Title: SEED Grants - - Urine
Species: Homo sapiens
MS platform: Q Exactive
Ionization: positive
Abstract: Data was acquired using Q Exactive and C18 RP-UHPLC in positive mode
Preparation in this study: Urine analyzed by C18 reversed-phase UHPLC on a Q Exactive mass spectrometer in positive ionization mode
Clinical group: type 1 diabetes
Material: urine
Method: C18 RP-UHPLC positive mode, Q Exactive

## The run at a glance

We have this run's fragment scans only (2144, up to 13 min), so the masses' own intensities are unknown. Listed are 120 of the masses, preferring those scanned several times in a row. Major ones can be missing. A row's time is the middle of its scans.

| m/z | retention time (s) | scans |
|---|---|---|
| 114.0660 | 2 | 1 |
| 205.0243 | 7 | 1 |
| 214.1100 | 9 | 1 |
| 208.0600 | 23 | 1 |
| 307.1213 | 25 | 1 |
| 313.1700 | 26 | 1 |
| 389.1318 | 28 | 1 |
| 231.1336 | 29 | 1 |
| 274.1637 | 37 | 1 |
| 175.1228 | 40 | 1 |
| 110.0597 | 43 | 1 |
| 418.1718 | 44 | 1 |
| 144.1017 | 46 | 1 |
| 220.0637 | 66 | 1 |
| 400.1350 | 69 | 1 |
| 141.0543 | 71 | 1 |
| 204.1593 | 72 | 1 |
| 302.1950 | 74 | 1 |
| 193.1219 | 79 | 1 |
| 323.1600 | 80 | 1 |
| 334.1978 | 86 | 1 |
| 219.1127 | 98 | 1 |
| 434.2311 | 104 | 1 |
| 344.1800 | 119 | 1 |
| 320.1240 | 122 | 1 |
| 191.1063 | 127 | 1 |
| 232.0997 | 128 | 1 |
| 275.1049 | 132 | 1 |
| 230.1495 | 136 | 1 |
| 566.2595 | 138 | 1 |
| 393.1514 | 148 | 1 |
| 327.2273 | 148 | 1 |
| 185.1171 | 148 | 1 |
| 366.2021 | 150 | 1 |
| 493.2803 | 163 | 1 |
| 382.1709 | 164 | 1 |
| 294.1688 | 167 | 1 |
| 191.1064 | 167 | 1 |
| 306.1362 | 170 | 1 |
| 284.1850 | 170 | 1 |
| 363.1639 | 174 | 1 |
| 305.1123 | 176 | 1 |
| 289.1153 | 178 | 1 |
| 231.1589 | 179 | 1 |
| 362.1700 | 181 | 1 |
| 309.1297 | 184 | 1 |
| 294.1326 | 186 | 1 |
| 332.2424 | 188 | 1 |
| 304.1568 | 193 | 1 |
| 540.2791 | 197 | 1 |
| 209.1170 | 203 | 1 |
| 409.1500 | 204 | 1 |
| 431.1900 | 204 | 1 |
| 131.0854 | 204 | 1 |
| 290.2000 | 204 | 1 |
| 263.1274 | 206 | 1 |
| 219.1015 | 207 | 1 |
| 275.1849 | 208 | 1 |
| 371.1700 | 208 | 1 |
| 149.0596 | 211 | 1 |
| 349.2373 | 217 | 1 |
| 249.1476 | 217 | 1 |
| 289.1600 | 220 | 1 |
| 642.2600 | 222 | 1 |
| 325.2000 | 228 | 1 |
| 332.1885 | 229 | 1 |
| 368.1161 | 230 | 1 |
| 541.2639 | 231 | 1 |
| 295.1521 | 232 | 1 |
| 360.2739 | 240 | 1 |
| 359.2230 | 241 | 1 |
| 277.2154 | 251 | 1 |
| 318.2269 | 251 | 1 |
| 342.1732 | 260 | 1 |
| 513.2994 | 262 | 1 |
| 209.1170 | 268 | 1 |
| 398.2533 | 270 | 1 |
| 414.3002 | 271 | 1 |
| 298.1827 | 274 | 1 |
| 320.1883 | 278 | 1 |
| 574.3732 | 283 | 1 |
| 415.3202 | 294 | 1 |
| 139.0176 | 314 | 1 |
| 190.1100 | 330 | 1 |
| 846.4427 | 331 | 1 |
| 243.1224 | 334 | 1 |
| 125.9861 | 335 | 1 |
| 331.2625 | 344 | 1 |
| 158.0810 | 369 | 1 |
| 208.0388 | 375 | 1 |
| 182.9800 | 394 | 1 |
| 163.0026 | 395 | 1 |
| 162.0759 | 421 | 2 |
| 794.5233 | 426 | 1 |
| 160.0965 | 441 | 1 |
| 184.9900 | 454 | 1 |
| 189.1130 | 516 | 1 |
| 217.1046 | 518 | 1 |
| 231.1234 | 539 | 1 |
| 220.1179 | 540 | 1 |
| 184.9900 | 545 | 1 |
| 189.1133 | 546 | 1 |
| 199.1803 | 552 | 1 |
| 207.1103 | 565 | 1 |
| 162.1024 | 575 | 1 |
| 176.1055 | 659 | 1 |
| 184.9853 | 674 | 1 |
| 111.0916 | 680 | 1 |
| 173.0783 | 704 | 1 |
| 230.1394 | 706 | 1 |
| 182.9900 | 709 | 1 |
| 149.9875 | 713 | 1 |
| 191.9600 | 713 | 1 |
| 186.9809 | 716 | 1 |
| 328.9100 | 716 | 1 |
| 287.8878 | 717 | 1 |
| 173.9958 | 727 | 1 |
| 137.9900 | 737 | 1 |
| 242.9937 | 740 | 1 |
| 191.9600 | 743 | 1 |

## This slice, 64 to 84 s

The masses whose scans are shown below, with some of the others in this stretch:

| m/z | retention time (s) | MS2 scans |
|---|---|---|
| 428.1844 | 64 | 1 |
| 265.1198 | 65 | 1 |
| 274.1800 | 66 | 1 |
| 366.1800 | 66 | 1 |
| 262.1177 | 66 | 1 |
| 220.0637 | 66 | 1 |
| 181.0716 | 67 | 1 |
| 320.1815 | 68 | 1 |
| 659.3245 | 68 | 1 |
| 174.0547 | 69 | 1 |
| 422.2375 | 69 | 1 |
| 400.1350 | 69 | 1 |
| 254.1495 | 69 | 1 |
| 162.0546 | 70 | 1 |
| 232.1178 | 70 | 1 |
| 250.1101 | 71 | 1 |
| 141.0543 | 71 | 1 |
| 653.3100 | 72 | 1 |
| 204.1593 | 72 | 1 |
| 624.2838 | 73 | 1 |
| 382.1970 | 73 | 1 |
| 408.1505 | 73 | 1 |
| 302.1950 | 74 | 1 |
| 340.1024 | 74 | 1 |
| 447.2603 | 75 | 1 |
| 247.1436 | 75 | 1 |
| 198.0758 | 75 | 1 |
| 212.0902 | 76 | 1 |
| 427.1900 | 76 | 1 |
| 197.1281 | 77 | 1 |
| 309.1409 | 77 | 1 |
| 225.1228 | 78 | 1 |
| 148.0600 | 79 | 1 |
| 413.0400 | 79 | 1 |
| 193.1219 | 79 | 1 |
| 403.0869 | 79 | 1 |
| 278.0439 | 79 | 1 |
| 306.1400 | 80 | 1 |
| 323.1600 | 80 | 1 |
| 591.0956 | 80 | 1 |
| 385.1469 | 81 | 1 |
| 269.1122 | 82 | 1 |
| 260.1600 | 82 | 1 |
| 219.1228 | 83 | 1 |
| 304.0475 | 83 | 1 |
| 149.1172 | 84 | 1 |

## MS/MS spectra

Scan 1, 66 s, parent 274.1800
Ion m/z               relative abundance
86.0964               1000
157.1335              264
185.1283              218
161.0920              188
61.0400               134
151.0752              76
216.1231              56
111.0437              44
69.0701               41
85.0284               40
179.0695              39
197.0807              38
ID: Fragments with one fitting formula: 86.0964 C5H12N+. Often a marker: 86.0964 (leucine or isoleucine immonium); isomers are possible. Ranked ion formulas (unconfirmed): C17H24NO2+, score 0.14. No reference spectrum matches.

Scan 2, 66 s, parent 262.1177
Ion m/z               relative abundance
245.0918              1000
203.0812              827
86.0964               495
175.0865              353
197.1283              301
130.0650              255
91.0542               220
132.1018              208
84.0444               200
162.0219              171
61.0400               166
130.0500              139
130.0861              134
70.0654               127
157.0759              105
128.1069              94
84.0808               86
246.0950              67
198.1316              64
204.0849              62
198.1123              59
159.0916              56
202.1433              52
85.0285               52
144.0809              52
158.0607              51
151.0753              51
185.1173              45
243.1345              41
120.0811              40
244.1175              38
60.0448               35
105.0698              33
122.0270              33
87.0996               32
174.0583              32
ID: Ion formula C13H16N3O3+; adduct and structure open. (p = 0.98)

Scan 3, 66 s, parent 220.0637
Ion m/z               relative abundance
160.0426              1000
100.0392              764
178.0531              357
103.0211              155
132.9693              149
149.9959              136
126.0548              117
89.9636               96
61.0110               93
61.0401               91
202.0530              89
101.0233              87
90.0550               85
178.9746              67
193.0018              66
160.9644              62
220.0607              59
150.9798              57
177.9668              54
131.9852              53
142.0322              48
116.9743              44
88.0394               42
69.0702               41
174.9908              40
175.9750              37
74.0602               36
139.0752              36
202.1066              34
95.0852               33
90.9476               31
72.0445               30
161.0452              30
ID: Neutral losses: C2H2O to 178.0531, C2H4O2 to 160.0426. Peaks explained: 178.0531 C6H12NO3S+, 160.0426 C6H10NO2S+, 126.0548 C6H8NO2+, 103.0211 C4H7OS+, 100.0392 C4H6NO2+, 89.9636 CNO2S+. C8H14NO4S+; most likely C8H13NO4S as [M+H]+. No structure assigned. (p = 0.75)

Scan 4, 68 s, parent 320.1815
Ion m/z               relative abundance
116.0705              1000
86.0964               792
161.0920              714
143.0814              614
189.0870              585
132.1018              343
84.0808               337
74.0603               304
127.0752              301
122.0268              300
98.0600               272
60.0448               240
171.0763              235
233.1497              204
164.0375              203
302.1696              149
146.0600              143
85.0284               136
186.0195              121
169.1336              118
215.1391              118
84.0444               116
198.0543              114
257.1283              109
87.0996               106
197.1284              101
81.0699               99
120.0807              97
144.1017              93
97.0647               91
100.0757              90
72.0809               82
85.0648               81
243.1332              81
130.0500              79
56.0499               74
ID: Best ion formula, uncertain: C13H26N3O6+. This spectrum alone may not be enough to confirm it. (p = 0.63)

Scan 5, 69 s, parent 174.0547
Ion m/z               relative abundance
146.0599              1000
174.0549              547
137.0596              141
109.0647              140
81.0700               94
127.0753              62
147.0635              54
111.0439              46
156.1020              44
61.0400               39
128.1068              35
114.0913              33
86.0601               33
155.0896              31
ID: C10H8NO2+; most likely C10H7NO2 as [M+H]+. No structure assigned. (p = 0.98).
Structure candidates for C10H7NO2 [M+H]+, most likely first: 2-quinolinecarboxylic acid, O=C(O)c1ccc2ccccc2n1 0.25 | other 0.75

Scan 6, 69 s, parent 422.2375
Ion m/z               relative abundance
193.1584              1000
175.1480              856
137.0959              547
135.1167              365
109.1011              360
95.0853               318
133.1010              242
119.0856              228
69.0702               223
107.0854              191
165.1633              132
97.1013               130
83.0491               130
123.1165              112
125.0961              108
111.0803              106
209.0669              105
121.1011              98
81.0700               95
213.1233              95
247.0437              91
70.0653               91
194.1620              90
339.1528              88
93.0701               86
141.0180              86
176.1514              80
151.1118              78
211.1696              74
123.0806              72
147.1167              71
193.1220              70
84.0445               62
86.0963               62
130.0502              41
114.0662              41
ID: Assigned ions: 193.1584 C13H21O+, 175.1480 C13H19+, 137.0959 C9H13O+, 135.1167 C10H15+, 109.1011 C8H13+, 95.0853 C7H11+. C19H36NO9+; most likely C19H32O9 as [M+NH4]+. No structure assigned. (p = 0.83)

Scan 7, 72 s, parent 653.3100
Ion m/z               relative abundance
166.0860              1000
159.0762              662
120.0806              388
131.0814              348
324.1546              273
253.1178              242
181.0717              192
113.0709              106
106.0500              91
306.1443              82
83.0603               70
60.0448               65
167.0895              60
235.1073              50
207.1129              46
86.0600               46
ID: Fragments with one fitting formula: 159.0762 C6H11N2O3+, 131.0814 C5H11N2O2+, 120.0806 C8H10N+, 113.0709 C5H9N2O+, 106.0500 C3H8NO3+. Often a marker: 120.0806 (phenylalanine immonium); isomers are possible. Formula: undetermined. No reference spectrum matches.

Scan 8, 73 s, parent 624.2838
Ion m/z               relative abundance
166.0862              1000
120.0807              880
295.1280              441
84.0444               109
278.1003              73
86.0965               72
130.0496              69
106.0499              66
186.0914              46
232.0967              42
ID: Fragments with one fitting formula: 130.0496 C5H8NO3+, 120.0807 C8H10N+, 106.0499 C3H8NO3+, 86.0965 C5H12N+, 84.0444 C4H6NO+. Often a marker: 120.0807 (phenylalanine immonium); isomers are possible. Formula: undetermined. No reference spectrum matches.

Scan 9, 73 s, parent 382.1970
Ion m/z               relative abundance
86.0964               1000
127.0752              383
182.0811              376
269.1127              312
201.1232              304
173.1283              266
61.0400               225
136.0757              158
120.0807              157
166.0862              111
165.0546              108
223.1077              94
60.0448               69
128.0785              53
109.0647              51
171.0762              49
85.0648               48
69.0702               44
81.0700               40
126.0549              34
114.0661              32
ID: Assigned ions: 269.1127 C12H17N2O5+, 182.0811 C9H12NO3+, 127.0752 C7H11O2+, 86.0964 C5H12N+. [M+H]+ of C18H27N3O6; a weak lead is Ile-Ser-Tyr, CCC(C)C(N)C(=O)NC(CO)C(=O)NC(Cc1ccc(O)cc1)C(=O)O or something close to it. (p = 0.51)

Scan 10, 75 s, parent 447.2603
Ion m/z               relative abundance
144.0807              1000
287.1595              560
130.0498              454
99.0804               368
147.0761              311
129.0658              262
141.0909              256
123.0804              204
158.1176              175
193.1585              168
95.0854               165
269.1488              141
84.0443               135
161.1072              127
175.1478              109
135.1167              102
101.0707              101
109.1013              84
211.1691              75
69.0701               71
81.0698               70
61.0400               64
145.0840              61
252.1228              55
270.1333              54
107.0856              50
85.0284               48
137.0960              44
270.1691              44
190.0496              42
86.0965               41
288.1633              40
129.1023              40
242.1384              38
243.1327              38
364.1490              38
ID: Fragments with one fitting formula: 147.0761 C5H11N2O3+, 144.0807 C10H10N+, 130.0498 C5H8NO3+, 129.0658 C5H9N2O2+, 99.0804 C6H11O+. Ranked ion formulas (unconfirmed): C23H35N4O5+, score 0.15. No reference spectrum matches.

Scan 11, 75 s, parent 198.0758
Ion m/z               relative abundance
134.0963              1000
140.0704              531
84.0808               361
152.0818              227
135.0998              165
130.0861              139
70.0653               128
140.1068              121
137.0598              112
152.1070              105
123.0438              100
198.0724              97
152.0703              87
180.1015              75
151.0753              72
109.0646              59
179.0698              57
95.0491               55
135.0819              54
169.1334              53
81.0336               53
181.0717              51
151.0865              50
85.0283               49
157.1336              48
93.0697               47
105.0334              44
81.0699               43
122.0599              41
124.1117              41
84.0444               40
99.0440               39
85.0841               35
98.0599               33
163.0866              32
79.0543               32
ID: Peaks explained: 140.0704 C7H10NO2+, 137.0598 C8H9O2+, 84.0808 C5H10N+, 70.0653 C4H8N+. C9H12NO4+; most likely C9H11NO4 as [M+H]+. No structure assigned.

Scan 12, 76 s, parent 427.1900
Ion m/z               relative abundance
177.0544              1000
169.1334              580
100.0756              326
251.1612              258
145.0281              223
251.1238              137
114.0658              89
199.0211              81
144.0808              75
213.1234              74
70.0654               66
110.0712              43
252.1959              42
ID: Fragments with one fitting formula: 169.1334 C9H17N2O+, 144.0808 C10H10N+, 114.0658 C4H8N3O+, 100.0756 C5H10NO+, 70.0654 C4H8N+. Formula: undetermined. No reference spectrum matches.

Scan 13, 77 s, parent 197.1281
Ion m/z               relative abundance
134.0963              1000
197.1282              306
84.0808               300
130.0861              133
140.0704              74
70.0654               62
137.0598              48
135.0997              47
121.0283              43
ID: Ion formula C10H17N2O2+; adduct and structure open. (p = 1.00)

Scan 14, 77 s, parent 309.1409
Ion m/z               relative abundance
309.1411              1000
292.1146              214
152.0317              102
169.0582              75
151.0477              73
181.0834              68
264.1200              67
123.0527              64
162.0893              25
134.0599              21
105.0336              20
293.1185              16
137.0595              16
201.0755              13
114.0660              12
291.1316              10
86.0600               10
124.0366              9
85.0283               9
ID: Assigned ions: 292.1146 C13H19NNaO5+, 264.1200 C12H19NNaO4+, 169.0582 C5H10N2NaO3+, 152.0317 C5H7NNaO3+, 151.0477 C5H8N2NaO2+, 123.0527 C4H8N2NaO+. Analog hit: a known compound | CCCC(=O)NC(CCC(N)=O)C(=O)O | [M+Na]+ | delta +70.0419 | +C4H6O. So [M+Na]+ of C13H22N2O5. The link is tentative.

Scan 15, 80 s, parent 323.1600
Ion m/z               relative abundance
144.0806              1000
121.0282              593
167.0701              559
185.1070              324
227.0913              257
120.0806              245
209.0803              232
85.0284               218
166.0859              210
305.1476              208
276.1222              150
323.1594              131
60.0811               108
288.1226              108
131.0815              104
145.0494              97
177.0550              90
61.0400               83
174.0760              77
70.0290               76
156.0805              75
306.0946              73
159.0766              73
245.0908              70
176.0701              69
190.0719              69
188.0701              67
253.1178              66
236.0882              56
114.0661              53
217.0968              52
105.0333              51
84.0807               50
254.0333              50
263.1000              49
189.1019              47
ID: Fragments: 227.0913 C11H15O5+, 185.1070 C12H13N2+, 167.0701 C9H11O3+, 144.0806 C10H10N+, 121.0282 C7H5O2+, 120.0806 C8H10N+. C16H23N2O5+; most likely C16H22N2O5 as [M+H]+. No structure assigned. (p = 0.77).
Structure candidates, most likely first: 2-(hydroxymethyl)-6-(naphthalen-1-ylamino)oxane-3,4,5-triol, OCC1OC(Nc2cccc3ccccc23)C(O)C(O)C1O as [M+NH4]+ 0.10 | NCCc1cn(C2OC(CO)C(O)C(O)C2O)c2ccccc12 as [M+H]+ 0.04 | other 0.86

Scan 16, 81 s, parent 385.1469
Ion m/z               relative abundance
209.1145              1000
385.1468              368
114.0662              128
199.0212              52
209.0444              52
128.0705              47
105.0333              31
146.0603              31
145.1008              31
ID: Assigned ions: 209.1145 C10H18NaO3+, 209.0444 C10H9O5+, 199.0212 C6H8NaO6+. C16H26NaO9+; most likely C16H26O9 as [M+Na]+. No structure assigned. (p = 0.94)

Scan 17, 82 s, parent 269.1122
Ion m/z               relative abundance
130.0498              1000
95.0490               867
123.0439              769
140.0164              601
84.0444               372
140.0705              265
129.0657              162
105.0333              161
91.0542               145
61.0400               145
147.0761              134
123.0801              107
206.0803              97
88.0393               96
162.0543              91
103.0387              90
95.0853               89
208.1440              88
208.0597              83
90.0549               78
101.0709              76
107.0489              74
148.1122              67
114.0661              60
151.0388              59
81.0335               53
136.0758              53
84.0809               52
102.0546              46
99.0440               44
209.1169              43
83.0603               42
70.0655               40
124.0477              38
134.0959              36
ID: Neutral losses: C5H7NO3 to 140.0705. C12H17N2O5+; most likely C12H16N2O5 as [M+H]+. No structure assigned. (p = 0.77)

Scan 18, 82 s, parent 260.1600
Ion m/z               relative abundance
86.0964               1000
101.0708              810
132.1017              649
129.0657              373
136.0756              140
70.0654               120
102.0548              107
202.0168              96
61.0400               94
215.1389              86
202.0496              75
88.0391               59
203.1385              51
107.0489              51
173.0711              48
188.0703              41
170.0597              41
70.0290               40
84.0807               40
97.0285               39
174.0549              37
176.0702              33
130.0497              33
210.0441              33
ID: C11H22N3O4+; most likely C11H21N3O4 as [M+H]+. No structure assigned. (p = 0.95)

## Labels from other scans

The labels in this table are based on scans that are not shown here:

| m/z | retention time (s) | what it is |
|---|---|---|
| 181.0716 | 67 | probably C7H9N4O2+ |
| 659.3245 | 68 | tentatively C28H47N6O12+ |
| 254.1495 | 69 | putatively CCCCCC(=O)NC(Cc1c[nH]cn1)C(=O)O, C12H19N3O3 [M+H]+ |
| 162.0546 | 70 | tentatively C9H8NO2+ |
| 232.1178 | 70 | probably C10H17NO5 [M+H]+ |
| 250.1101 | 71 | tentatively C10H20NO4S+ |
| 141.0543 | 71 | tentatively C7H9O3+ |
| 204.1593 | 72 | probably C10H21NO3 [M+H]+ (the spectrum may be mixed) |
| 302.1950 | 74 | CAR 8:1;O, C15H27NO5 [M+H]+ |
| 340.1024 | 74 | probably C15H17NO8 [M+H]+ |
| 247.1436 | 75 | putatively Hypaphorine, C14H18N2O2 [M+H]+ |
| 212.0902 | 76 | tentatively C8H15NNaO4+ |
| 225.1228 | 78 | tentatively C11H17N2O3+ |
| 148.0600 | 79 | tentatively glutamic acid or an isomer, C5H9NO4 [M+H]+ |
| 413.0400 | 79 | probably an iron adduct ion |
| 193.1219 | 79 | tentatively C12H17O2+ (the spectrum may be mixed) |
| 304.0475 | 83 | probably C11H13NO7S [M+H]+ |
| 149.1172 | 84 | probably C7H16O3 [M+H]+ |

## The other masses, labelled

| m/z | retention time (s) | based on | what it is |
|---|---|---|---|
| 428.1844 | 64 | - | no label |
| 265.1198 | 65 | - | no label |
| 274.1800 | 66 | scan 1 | no label |
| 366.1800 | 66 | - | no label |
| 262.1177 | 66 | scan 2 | C13H16N3O3+ |
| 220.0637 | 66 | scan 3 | probably C8H13NO4S [M+H]+ |
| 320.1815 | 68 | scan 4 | tentatively C13H26N3O6+ |
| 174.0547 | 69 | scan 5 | probably C10H7NO2 [M+H]+ |
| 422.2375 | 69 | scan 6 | probably C19H32O9 [M+NH4]+ |
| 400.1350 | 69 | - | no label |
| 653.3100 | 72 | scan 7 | no label |
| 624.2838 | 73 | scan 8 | no label |
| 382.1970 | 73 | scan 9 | tentatively Ile-Ser-Tyr or an isomer, C18H27N3O6 [M+H]+ |
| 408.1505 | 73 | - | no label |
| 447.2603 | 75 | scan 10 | no label |
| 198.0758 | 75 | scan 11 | probably C9H11NO4 [M+H]+ |
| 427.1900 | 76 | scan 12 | no label |
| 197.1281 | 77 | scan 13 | C10H17N2O2+ |
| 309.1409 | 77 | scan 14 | probably C13H22N2O5 [M+Na]+ |
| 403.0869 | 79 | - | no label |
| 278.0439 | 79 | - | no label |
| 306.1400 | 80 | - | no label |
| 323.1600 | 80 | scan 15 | probably C16H22N2O5 [M+H]+ |
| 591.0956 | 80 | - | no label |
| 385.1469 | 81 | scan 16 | probably C16H26O9 [M+Na]+ |
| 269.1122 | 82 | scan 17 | probably C12H16N2O5 [M+H]+ |
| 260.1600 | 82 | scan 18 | probably C11H21N3O4 [M+H]+ |
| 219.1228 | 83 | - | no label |